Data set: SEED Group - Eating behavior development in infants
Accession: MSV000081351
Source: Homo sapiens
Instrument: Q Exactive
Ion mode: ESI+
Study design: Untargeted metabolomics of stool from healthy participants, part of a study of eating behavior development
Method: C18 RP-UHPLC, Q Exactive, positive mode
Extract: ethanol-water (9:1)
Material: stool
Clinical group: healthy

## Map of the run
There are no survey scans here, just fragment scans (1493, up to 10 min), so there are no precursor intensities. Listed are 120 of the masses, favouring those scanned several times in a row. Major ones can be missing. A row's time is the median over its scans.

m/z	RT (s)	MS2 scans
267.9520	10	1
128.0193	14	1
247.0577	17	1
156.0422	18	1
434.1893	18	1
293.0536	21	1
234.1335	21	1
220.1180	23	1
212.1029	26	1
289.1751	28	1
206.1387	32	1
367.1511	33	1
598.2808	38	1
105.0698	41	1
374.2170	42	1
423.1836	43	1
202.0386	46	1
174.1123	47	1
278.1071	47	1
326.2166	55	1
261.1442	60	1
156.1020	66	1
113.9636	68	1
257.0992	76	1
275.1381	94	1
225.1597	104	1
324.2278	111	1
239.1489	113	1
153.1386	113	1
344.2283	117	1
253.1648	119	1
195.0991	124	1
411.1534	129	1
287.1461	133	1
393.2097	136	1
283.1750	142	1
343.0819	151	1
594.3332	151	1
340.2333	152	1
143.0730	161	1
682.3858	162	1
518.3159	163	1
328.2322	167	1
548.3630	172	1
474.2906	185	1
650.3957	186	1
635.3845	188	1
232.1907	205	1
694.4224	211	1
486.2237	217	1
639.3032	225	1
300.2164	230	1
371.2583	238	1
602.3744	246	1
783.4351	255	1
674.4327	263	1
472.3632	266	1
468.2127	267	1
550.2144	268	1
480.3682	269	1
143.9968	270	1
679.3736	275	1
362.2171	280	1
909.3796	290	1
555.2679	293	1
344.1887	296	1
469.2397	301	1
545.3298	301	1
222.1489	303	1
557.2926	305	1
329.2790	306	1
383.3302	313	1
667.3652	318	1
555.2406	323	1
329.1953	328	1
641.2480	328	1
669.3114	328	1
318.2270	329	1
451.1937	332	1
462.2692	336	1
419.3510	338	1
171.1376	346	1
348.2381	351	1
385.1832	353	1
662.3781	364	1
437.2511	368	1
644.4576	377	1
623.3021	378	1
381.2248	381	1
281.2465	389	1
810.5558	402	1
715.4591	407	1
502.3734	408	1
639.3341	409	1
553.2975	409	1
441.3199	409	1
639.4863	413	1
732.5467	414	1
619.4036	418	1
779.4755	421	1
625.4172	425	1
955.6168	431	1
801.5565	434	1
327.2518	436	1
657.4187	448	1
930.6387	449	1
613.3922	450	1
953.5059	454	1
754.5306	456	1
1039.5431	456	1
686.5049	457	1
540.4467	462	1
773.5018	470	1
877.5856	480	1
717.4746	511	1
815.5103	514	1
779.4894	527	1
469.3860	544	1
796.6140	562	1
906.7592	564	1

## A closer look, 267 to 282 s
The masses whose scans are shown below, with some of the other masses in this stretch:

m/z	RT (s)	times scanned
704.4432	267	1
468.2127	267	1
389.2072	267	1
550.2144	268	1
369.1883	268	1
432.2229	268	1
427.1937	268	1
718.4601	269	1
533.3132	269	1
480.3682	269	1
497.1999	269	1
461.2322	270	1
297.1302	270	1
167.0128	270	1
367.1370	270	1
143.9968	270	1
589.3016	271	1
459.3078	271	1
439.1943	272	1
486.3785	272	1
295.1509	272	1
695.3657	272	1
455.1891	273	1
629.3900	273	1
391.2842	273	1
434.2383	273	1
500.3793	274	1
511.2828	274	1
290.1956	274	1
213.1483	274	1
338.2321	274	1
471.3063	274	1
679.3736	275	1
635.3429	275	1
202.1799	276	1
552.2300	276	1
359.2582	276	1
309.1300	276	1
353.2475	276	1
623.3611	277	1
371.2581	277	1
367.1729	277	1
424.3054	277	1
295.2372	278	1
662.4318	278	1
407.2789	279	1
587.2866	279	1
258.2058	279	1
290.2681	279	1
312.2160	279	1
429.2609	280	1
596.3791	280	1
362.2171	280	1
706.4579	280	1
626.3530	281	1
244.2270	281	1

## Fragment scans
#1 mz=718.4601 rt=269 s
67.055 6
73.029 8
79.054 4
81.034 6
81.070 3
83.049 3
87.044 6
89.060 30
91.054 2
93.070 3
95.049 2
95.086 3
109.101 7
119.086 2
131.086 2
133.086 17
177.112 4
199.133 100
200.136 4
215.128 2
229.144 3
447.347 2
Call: Ion C33H68NO15+, likely [M+NH4]+ of C33H64O15; structure open.
Fragment ions:
  67.055 = C5H7+
  73.029 = C3H5O2+
  81.034 = C5H5O+
  87.044 = C4H7O2+
  89.060 = C4H9O2+
  109.101 = C8H13+
  177.112 = C8H17O4+
  199.133 = C11H19O3+

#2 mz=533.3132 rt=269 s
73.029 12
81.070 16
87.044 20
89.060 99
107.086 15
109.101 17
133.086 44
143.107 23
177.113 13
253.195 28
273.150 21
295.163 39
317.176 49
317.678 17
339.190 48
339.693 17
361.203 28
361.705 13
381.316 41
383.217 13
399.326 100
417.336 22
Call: Ion C27H49O8S+, likely [M+H]+ of C27H48O8S; structure open. Class: Steroids and steroid derivatives.
Fragment ions:
  73.029 = C3H5O2+
  81.070 = C6H9+
  87.044 = C4H7O2+
  107.086 = C8H11+
  109.101 = C8H13+
  143.107 = C8H15O2+
  253.195 = C19H25+
  273.150 = C17H21O3+
  361.203 = C18H33O5S+

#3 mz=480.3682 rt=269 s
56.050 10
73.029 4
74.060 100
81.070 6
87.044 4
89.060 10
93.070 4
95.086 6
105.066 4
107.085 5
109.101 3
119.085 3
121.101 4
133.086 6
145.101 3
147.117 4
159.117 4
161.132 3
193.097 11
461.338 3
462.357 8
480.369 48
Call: Ion C28H50NO5+, likely [M+H]+ of C28H49NO5; structure open.
Fragment ions:
  56.050 = C3H6N+
  73.029 = C3H5O2+
  74.060 = C3H8NO+
  81.070 = C6H9+
  93.070 = C7H9+
  95.086 = C7H11+
  107.085 = C8H11+
  159.117 = C12H15+
  462.357 = C28H48NO4+ loss of H2O
  480.369 = C28H50NO5+ precursor

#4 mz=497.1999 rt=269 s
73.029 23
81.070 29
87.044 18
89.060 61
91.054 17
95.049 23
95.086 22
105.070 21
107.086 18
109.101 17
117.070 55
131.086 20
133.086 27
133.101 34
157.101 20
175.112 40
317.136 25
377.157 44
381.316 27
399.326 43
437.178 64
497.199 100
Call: Ion formula probably C22H34NaO11+.
Fragment ions:
  73.029 = C3H5O2+
  81.070 = C6H9+
  87.044 = C4H7O2+
  89.060 = C4H9O2+
  91.054 = C7H7+
  95.049 = C6H7O+
  95.086 = C7H11+
  105.070 = C8H9+
  107.086 = C8H11+
  109.101 = C8H13+
  117.070 = C9H9+
  131.086 = C10H11+
  157.101 = C12H13+
  175.112 = C12H15O+
  317.136 = C16H22NaO5+
  377.157 = C18H26NaO7+
  437.178 = C20H30NaO9+ loss of C2H4O2
  497.199 = C22H34NaO11+ precursor

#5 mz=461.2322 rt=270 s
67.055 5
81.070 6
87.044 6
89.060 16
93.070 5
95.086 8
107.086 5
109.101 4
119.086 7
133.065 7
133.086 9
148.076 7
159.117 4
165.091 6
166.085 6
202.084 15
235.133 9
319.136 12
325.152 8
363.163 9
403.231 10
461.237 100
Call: Fragments with one fitting formula: 159.117 C12H15+, 119.086 C9H11+, 109.101 C8H13+, 107.086 C8H11+, 95.086 C7H11+, 93.070 C7H9+, 89.060 C4H9O2+, 87.044 C4H7O2+, 81.070 C6H9+, 67.055 C5H7+. Possible markers: 89.060 (polyethylene glycol unit).

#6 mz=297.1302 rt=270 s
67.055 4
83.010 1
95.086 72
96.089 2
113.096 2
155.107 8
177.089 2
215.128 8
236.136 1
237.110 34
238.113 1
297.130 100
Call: Ion C13H22NaO6+, likely [M+Na]+ of C13H22O6; structure open.
Fragment ions:
  67.055 = C5H7+
  95.086 = C7H11+
  155.107 = C9H15O2+
  215.128 = C11H19O4+ loss of C2H3NaO2
  237.110 = C11H18NaO4+ loss of C2H4O2
  297.130 = C13H22NaO6+ precursor
Candidates for C13H22O6 [M+Na]+, with the chance of each:
  (3,5-diacetyloxy-2,4-dimethylpentyl) acetate, CC(=O)OCC(C)C(OC(C)=O)C(C)COC(C)=O: 0.05
  2,2-bis(acetyloxymethyl)pentyl acetate, CCCC(COC(C)=O)(COC(C)=O)COC(C)=O: 0.05
  4,7-diacetyloxyheptyl acetate, CC(=O)OCCCC(CCCOC(C)=O)OC(C)=O: 0.04
  other: 0.86

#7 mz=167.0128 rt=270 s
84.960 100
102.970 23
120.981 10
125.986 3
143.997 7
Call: Reads as inorganic or metal-containing ion.

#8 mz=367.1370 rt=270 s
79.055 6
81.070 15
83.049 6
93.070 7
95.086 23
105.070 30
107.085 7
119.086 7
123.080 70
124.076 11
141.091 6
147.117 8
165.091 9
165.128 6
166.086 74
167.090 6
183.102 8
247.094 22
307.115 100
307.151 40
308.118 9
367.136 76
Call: Ion C16H24NaO8+, likely [M+Na]+ of C16H24O8; structure open.
Fragment ions:
  79.055 = C6H7+
  81.070 = C6H9+
  83.049 = C5H7O+
  93.070 = C7H9+
  95.086 = C7H11+
  105.070 = C8H9+
  107.085 = C8H11+
  119.086 = C9H11+
  123.080 = C8H11O+
  141.091 = C8H13O2+
  147.117 = C11H15+
  165.091 = C10H13O2+
  165.128 = C11H17O+
  183.102 = C10H15O3+
  247.094 = C12H16NaO4+
  307.115 = C14H20NaO6+ loss of C2H4O2
  367.136 = C16H24NaO8+ precursor
Candidates for C16H24O8 [M+Na]+, with the chance of each:
  CC(=O)OC1C(C)C(C)C(OC(C)=O)C(OC(C)=O)C1OC(C)=O: 0.20
  [(2R,3S)-2,3,5-triacetyloxyoct-7-enyl] acetate, C=CCC(CC(OC(C)=O)C(COC(C)=O)OC(C)=O)OC(C)=O: 0.05
  (2,3,4-triacetyloxy-5-methylcyclohexyl)methyl acetate, CC(=O)OCC1CC(C)C(OC(C)=O)C(OC(C)=O)C1OC(C)=O: 0.03
  other: 0.72

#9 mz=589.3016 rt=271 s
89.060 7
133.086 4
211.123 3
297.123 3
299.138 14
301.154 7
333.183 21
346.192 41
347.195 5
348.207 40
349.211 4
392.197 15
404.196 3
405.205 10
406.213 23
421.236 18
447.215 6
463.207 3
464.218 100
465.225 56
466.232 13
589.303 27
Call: Ion C33H41N4O6+, likely [M+H]+ of C33H40N4O6; structure open. Class: Tetrapyrroles and derivatives.
Fragment ions:
  299.138 = C17H19N2O3+
  301.154 = C17H21N2O3+
  333.183 = C21H23N3O+•
  346.192 = C22H24N3O+
  348.207 = C22H26N3O+
  392.197 = C23H26N3O3+
  406.213 = C24H28N3O3+
  464.218 = C26H30N3O5+
  465.225 = C26H31N3O5+•
  466.232 = C26H32N3O5+
  589.303 = C33H41N4O6+ precursor
Candidates for C33H40N4O6 [M+H]+, with the chance of each:
  CC=C1C(=CC2=NC(=Cc3[nH]c(CC4NC(=O)C(CC)=C4C)c(C)c3CCC(=O)O)C(CCC(=O)O)=C2C)NC(=O)C1C (in silico): 0.10
  other: 0.90

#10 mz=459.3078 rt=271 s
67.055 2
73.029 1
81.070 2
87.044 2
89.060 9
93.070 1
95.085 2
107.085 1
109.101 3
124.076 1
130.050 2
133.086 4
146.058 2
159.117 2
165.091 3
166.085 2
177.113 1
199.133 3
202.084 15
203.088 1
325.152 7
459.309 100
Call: Ion C26H44NaO5+, likely [M+Na]+ of C26H44O5; structure open. This ion alone may not settle the call.
Fragment ions:
  67.055 = C5H7+
  73.029 = C3H5O2+
  81.070 = C6H9+
  87.044 = C4H7O2+
  93.070 = C7H9+
  95.085 = C7H11+
  107.085 = C8H11+
  109.101 = C8H13+
  159.117 = C12H15+
  165.091 = C10H13O2+
  199.133 = C11H19O3+
  459.309 = C26H44NaO5+ precursor

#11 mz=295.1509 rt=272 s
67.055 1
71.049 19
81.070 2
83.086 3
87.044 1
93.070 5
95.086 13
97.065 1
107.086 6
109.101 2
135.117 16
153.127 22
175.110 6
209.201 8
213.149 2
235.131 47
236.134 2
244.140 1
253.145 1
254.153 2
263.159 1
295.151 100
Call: Ion C14H24NaO5+, likely [M+Na]+ of C14H24O5; structure open. A better scan would help confirm this.
Fragment ions:
  71.049 = C4H7O+
  81.070 = C6H9+
  83.086 = C6H11+
  93.070 = C7H9+
  95.086 = C7H11+
  107.086 = C8H11+
  109.101 = C8H13+
  135.117 = C10H15+
  153.127 = C10H17O+
  175.110 = C10H16NaO+
  213.149 = C12H21O3+ loss of C2H3NaO2
  235.131 = C12H20NaO3+ loss of C2H4O2
  295.151 = C14H24NaO5+ precursor

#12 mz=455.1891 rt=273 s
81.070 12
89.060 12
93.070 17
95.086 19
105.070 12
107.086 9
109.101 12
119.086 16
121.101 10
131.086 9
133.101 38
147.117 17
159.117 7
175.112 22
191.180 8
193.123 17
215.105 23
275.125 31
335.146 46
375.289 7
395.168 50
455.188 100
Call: Ion C20H32NaO10+, likely [M+Na]+ of C20H32O10; structure open.
Fragment ions:
  81.070 = C6H9+
  89.060 = C4H9O2+
  93.070 = C7H9+
  95.086 = C7H11+
  105.070 = C8H9+
  107.086 = C8H11+
  109.101 = C8H13+
  119.086 = C9H11+
  121.101 = C9H13+
  131.086 = C10H11+
  147.117 = C11H15+
  159.117 = C12H15+
  175.112 = C12H15O+
  191.180 = C14H23+
  193.123 = C12H17O2+
  215.105 = C12H16NaO2+
  275.125 = C14H20NaO4+
  335.146 = C16H24NaO6+
  395.168 = C18H28NaO8+ loss of C2H4O2
  455.188 = C20H32NaO10+ precursor
Candidates for C20H32O10 [M+Na]+, with the chance of each:
  5,6,7,8-tetraacetyloxydodecanoic acid, CCCCC(OC(C)=O)C(OC(C)=O)C(OC(C)=O)C(CCCC(=O)O)OC(C)=O: 0.20
  other: 0.80

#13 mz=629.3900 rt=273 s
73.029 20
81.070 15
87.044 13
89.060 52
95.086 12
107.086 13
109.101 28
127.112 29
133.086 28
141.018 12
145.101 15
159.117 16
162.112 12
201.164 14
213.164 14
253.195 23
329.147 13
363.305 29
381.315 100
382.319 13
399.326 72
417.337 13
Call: Ion C33H57O11+, likely [M+H]+ of C33H56O11; structure open. Class: Steroids and steroid derivatives.
Fragment ions:
  73.029 = C3H5O2+
  81.070 = C6H9+
  87.044 = C4H7O2+
  89.060 = C4H9O2+
  95.086 = C7H11+
  107.086 = C8H11+
  109.101 = C8H13+
  127.112 = C8H15O+
  141.018 = C6H5O4+
  145.101 = C11H13+
  159.117 = C12H15+
  201.164 = C15H21+
  213.164 = C16H21+
  253.195 = C19H25+
  399.326 = C27H43O2+
  417.337 = C27H45O3+

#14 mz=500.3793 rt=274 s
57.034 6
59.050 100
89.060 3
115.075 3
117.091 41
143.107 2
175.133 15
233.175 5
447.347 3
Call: [M+NH4]+ of C24H50O9, probably PPG (8), CC(O)COC(C)COC(C)COC(C)COC(C)COC(C)COC(C)COC(C)CO. Class: Organooxygen compounds.
Fragment ions:
  57.034 = C3H5O+
  59.050 = C3H7O+
  117.091 = C6H13O2+
  175.133 = C9H19O3+
  233.175 = C12H25O4+
Candidates for C24H50O9 [M+NH4]+, with the chance of each:
  PPG (8), CC(O)COC(C)COC(C)COC(C)COC(C)COC(C)COC(C)COC(C)CO: 0.72
  CC(O)COC(C)COC(C)COC(C)COCC(C)OCC(C)OCC(C)OCC(C)O: 0.06
  other: 0.22

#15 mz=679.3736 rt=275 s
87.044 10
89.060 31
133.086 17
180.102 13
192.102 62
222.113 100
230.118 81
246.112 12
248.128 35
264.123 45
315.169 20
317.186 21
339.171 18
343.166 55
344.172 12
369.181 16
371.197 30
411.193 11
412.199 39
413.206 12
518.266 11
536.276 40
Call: Fragments with one fitting formula: 89.060 C4H9O2+, 87.044 C4H7O2+. Possible markers: 89.060 (polyethylene glycol unit).

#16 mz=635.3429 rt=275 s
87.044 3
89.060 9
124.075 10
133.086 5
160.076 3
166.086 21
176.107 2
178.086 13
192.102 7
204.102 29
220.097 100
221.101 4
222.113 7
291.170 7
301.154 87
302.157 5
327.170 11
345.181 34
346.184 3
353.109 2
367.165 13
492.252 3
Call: Fragments with one fitting formula: 124.075 C7H10NO+, 89.060 C4H9O2+.

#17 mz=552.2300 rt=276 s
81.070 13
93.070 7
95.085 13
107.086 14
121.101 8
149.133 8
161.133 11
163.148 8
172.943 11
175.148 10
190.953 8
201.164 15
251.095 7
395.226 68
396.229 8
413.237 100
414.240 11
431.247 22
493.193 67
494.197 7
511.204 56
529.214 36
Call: Fragments with one fitting formula: 163.148 C12H19+, 161.133 C12H17+, 149.133 C11H17+, 121.101 C9H13+, 107.086 C8H11+, 95.085 C7H11+, 93.070 C7H9+, 81.070 C6H9+.

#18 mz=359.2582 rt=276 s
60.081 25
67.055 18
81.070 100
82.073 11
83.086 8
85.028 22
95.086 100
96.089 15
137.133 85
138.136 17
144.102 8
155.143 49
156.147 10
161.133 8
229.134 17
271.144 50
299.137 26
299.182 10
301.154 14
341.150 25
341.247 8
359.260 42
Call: The ion is C23H35O3+. A better scan would help confirm this.
Fragment ions:
  67.055 = C5H7+
  81.070 = C6H9+
  83.086 = C6H11+
  85.028 = C4H5O2+
  95.086 = C7H11+
  137.133 = C10H17+
  155.143 = C10H19O+
  161.133 = C12H17+
  341.247 = C23H33O2+ loss of H2O
  359.260 = C23H35O3+ precursor
Candidates for C23H34O3 [M+H]+, with the chance of each:
  CC12CCCCC1CCC1C2CCC2(C)C3CCC12OC1OC(=O)CC13: 0.07
  CC12CCCCC1CCC1C2CCC2(C)C1CCC2(O)C1=CC(=O)OC1: 0.04
  CC12CCCCC1CCC1C2CC2OCC23C(C2COC(=O)C2)CCC13: 0.03
  other: 0.86

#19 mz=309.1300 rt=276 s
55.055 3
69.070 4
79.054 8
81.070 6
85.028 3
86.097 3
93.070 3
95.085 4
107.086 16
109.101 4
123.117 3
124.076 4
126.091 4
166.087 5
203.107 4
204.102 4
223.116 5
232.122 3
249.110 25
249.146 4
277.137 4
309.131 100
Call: Neutral losses: C2H4O2 to 249.110. Fragments with one fitting formula: 123.117 C9H15+, 109.101 C8H13+, 107.086 C8H11+, 95.085 C7H11+, 93.070 C7H9+, 86.097 C5H12N+, 85.028 C4H5O2+, 81.070 C6H9+, 79.054 C6H7+, 69.070 C5H9+, 55.055 C4H7+. Candidate ion formulas, none certain: C12H25N2O3S2+, score 0.08.

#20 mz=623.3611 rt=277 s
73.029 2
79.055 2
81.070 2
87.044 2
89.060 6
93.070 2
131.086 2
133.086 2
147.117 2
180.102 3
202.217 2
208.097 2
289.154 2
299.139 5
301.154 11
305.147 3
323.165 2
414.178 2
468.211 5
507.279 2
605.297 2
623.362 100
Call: Ion formula probably C28H56NaO13+. This ion alone may not settle the call.

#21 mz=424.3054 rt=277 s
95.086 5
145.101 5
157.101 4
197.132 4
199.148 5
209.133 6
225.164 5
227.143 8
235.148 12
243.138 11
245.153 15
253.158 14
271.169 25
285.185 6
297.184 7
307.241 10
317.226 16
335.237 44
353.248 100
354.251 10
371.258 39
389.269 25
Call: [M+NH4]+ of C24H38O5; best candidate, uncertain: 7-Ketodeoxycholic acid, CC(CCC(=O)O)C1CCC2C3C(=O)CC4CC(O)CCC4(C)C3CC(O)C12C.
Fragment ions:
  95.086 = C7H11+
  145.101 = C11H13+
  197.132 = C15H17+
  199.148 = C15H19+
  209.133 = C16H17+
  225.164 = C17H21+
  227.143 = C16H19O+
  307.241 = C23H31+
  335.237 = C24H31O+
  353.248 = C24H33O2+
  371.258 = C24H35O3+ loss of 2 H2O + NH3
  389.269 = C24H37O4+ loss of H2O + NH3
Candidates for C24H38O5 [M+NH4]+, with the chance of each:
  7-Ketodeoxycholic acid, CC(CCC(=O)O)C1CCC2C3C(=O)CC4CC(O)CCC4(C)C3CC(O)C12C: 0.67
  other: 0.33

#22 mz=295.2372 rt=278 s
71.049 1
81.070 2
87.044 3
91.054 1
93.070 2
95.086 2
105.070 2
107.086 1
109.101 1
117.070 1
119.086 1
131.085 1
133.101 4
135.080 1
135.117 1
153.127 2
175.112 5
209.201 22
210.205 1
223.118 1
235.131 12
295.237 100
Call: Ion formula probably C17H31N2O2+. A better scan would help confirm this.
Fragment ions:
  71.049 = C4H7O+
  81.070 = C6H9+
  87.044 = C4H7O2+
  91.054 = C7H7+
  93.070 = C7H9+
  95.086 = C7H11+
  105.070 = C8H9+
  107.086 = C8H11+
  109.101 = C8H13+
  117.070 = C9H9+
  119.086 = C9H11+
  131.085 = C10H11+
  135.080 = C9H11O+
  135.117 = C10H15+
  153.127 = C10H17O+
  209.201 = C13H25N2+ loss of C4H6O2
  295.237 = C17H31N2O2+ precursor

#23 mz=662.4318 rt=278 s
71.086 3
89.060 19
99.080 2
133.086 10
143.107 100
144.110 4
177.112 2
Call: [M+NH4]+ of C30H60O14, probably CCCCCC(=O)OCCOCCOCCOCCOCCOCCOCCOCCOCCOCCOCCOCCO.
Fragment ions:
  89.060 = C4H9O2+
  143.107 = C8H15O2+
Candidates for C30H60O14 [M+NH4]+, with the chance of each:
  CCCCCC(=O)OCCOCCOCCOCCOCCOCCOCCOCCOCCOCCOCCOCCO: 0.74
  other: 0.26

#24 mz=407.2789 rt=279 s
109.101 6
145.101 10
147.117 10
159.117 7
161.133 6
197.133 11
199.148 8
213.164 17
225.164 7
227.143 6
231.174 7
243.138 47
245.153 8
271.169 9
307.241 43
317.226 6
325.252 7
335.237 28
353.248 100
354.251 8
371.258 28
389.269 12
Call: Comes out with scan 21, and together they fit one molecule, C24H38O5, as [M+NH4]+ there and [M+H]+ here. Without that clue: [M+H]+ of 3-alpha-7-beta-12-keto (C24H38O5); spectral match. CC(CCC(=O)O)C1CCC2C3C(O)CC4CC(O)CCC4(C)C3CC(=O)C12C. Class: Lipids and lipid-like molecules / Steroids and steroid derivatives.
Fragment ions:
  109.101 = C8H13+
  145.101 = C11H13+
  147.117 = C11H15+
  159.117 = C12H15+
  161.133 = C12H17+
  197.133 = C15H17+
  199.148 = C15H19+
  213.164 = C16H21+
  231.174 = C16H23O+
  245.153 = C16H21O2+
  307.241 = C23H31+
  317.226 = C24H29+
  325.252 = C23H33O+
  335.237 = C24H31O+
  353.248 = C24H33O2+ loss of 3 H2O
  371.258 = C24H35O3+ loss of 2 H2O
  389.269 = C24H37O4+ loss of H2O

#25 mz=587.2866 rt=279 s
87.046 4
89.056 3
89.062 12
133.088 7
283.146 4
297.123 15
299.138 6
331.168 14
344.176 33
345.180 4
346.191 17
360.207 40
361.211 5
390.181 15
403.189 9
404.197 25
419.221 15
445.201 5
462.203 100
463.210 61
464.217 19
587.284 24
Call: Ion C33H39N4O6+, likely [M+H]+ of C33H38N4O6; structure open. Class: Tetrapyrroles and derivatives.
Fragment ions:
  297.123 = C17H17N2O3+
  299.138 = C17H19N2O3+
  331.168 = C21H21N3O+•
  344.176 = C22H22N3O+
  346.191 = C22H24N3O+
  360.207 = C23H26N3O+
  390.181 = C23H24N3O3+
  404.197 = C24H26N3O3+
  445.201 = C28H29O5+
  462.203 = C26H28N3O5+
  464.217 = C26H30N3O5+
  587.284 = C33H39N4O6+ precursor
Candidates for C33H38N4O6 [M+H]+, with the chance of each:
  C=CC1=C(C)C(=O)NC1=CC1=NC(=Cc2[nH]c(CC3NC(=O)C(CC)=C3C)c(C)c2CCC(=O)O)C(CCC(=O)O)=C1C (in silico): 0.12
  other: 0.88

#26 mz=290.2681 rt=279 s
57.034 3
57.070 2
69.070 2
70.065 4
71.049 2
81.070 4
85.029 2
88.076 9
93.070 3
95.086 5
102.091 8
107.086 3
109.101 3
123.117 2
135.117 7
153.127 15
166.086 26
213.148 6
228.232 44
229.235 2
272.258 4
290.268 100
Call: Likely 2-[decyl-[2-(2-hydroxyethoxy)ethyl]amino]ethanol, CCCCCCCCCCN(CCO)CCOCCO or a close isomer (C16H35NO3, [M+H]+).
Fragment ions:
  57.034 = C3H5O+
  57.070 = C4H9+
  69.070 = C5H9+
  70.065 = C4H8N+
  71.049 = C4H7O+
  81.070 = C6H9+
  85.029 = C4H5O2+
  88.076 = C4H10NO+
  93.070 = C7H9+
  95.086 = C7H11+
  102.091 = C5H12NO+
  107.086 = C8H11+
  109.101 = C8H13+
  123.117 = C9H15+
  135.117 = C10H15+
  153.127 = C10H17O+
  228.232 = C14H30NO+ loss of C2H6O2
  272.258 = C16H34NO2+ loss of H2O
  290.268 = C16H36NO3+ precursor

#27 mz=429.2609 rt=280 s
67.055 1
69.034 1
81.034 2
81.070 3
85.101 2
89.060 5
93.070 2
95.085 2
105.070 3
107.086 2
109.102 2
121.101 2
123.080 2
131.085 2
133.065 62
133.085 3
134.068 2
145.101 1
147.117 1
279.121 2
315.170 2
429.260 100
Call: Comes out with scan 24, and the two masses fit one molecule, C24H38O5, as [M+H]+ there and [M+Na]+ here. So this ion is probably C24H38NaO5+.
Fragment ions:
  81.070 = C6H9+
  105.070 = C8H9+
  133.065 = C9H9O+
  429.260 = C24H38NaO5+ precursor

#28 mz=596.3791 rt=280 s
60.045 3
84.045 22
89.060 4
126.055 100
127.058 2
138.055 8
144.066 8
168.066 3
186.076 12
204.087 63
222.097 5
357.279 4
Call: Tentatively CC(=O)NC1C(OC2CC3C4CCC(C(C)CCC(=O)O)C4(C)CCC3C3(C)CCC(O)CC23)OC(CO)C(O)C1O or a related isomer (C32H53NO9, [M+H]+). Class: Steroids and steroid derivatives.
Fragment ions:
  84.045 = C4H6NO+
  126.055 = C6H8NO2+
  138.055 = C7H8NO2+
  144.066 = C6H10NO3+
  186.076 = C8H12NO4+
  204.087 = C8H14NO5+
  222.097 = C8H16NO6+
Candidates for C32H53NO9 [M+H]+, with the chance of each:
  CC(=O)NC1C(OC2CC3C4CCC(C(C)CCC(=O)O)C4(C)CCC3C3(C)CCC(O)CC23)OC(CO)C(O)C1O: 0.11
  CC(=O)NC1C(OC2CCC3(C)C(C2)CC(O)C2C3CCC3(C)C(C(C)CCC(=O)O)CCC23)OC(CO)C(O)C1O: 0.08
  CC(=O)NC1C(OC2CC3CC(O)CCC3(C)C3CCC4(C)C(C(C)CCC(=O)O)CCC4C23)OC(CO)C(O)C1O: 0.05
  CC(=O)NC1C(OC2CCC3(C)C(CCC4C3CC(O)C3(C)C(C(C)CCC(=O)O)CCC43)C2)OC(CO)C(O)C1O: 0.05
  CC(=O)NC1C(OC2CCC3(C)C(C2)C(O)CC2C4CCC(C(C)CCC(=O)O)C4(C)CCC23)OC(CO)C(O)C1O: 0.04
  other: 0.67

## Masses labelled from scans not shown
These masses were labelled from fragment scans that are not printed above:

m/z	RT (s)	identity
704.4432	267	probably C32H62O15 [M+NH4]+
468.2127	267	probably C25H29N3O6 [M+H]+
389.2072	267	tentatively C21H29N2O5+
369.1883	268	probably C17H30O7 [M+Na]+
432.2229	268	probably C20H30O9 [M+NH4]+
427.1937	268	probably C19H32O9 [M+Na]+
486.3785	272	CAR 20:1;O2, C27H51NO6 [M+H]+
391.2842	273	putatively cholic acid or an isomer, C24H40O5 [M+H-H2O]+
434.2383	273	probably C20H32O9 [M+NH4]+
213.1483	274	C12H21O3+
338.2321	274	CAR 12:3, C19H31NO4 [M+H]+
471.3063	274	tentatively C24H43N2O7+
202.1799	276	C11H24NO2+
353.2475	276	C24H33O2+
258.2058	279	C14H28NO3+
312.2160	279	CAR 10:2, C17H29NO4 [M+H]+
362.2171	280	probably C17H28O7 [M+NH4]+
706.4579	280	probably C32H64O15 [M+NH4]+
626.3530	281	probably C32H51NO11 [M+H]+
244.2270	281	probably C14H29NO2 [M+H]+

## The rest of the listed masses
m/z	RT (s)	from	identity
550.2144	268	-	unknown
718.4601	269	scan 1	probably C33H64O15 [M+NH4]+
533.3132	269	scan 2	probably C27H48O8S [M+H]+
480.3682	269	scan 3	probably C28H49NO5 [M+H]+
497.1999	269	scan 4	tentatively C22H34NaO11+
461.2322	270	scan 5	unknown
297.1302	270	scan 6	probably C13H22O6 [M+Na]+
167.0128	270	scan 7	probably an inorganic or metal-containing ion
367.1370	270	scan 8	probably C16H24O8 [M+Na]+
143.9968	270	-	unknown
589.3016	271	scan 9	probably C33H40N4O6 [M+H]+
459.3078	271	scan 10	probably C26H44O5 [M+Na]+
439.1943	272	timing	probably [M+Na]+ of the molecule that gives 434.2383 (C20H32O9)
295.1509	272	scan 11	probably C14H24O5 [M+Na]+
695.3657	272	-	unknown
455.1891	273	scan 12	probably C20H32O10 [M+Na]+
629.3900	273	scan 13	probably C33H56O11 [M+H]+
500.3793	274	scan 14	likely PPG (8), C24H50O9 [M+NH4]+, usually a lab contaminant
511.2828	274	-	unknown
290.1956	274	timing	probably [M+NH4]+ of the molecule that gives 295.1509 (C14H24O5)
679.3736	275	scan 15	unknown
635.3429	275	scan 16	unknown
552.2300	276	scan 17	unknown
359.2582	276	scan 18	probably C23H35O3+
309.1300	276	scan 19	unknown
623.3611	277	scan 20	tentatively C28H56NaO13+
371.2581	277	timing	probably [M+H-2H2O]+ of the molecule that gives 407.2789 (putatively 3-alpha-7-beta-12-keto)
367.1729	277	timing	probably [M+Na]+ of the molecule that gives 362.2171 (C17H28O7)
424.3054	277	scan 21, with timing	tentatively 7-Ketodeoxycholic acid, C24H38O5 [M+NH4]+, though it may just be [M+NH4]+ of the molecule that gives 407.2789 (putatively 3-alpha-7-beta-12-keto)
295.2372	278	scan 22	tentatively C17H31N2O2+
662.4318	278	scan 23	likely CCCCCC(=O)OCCOCCOCCOCCOCCOCCOCCOCCOCCOCCOCCOCCO, C30H60O14 [M+NH4]+, usually a lab contaminant
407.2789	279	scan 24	putatively 3-alpha-7-beta-12-keto, C24H38O5 [M+H]+
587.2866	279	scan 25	probably C33H38N4O6 [M+H]+
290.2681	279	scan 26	likely 2-[decyl-[2-(2-hydroxyethoxy)ethyl]amino]ethanol or an isomer, C16H35NO3 [M+H]+, usually a lab contaminant
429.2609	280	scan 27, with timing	probably [M+Na]+ of the molecule that gives 407.2789 (putatively 3-alpha-7-beta-12-keto)
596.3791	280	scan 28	tentatively CC(=O)NC1C(OC2CC3C4CCC(C(C)CCC(=O)O)C4(C)CCC3C3(C)CCC(O)CC23)OC(CO)C(O)C1O or an isomer, C32H53NO9 [M+H]+

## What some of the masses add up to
- At 272 s, 2 masses probably come from one molecule, C14H24O5: 295.1509 [M+Na]+ and 290.1956 [M+NH4]+.
- At 273 s, 2 masses probably come from one molecule, C20H32O9: 434.2383 [M+NH4]+ and 439.1943 [M+Na]+.
- At 279 s, 3 masses probably come from one molecule, putatively 3-alpha-7-beta-12-keto (C24H38O5): 407.2789 [M+H]+, 429.2609 [M+Na]+ and 371.2581 [M+H-2H2O]+.
- At 280 s, 2 masses probably come from one molecule, C17H28O7: 362.2171 [M+NH4]+ and 367.1729 [M+Na]+.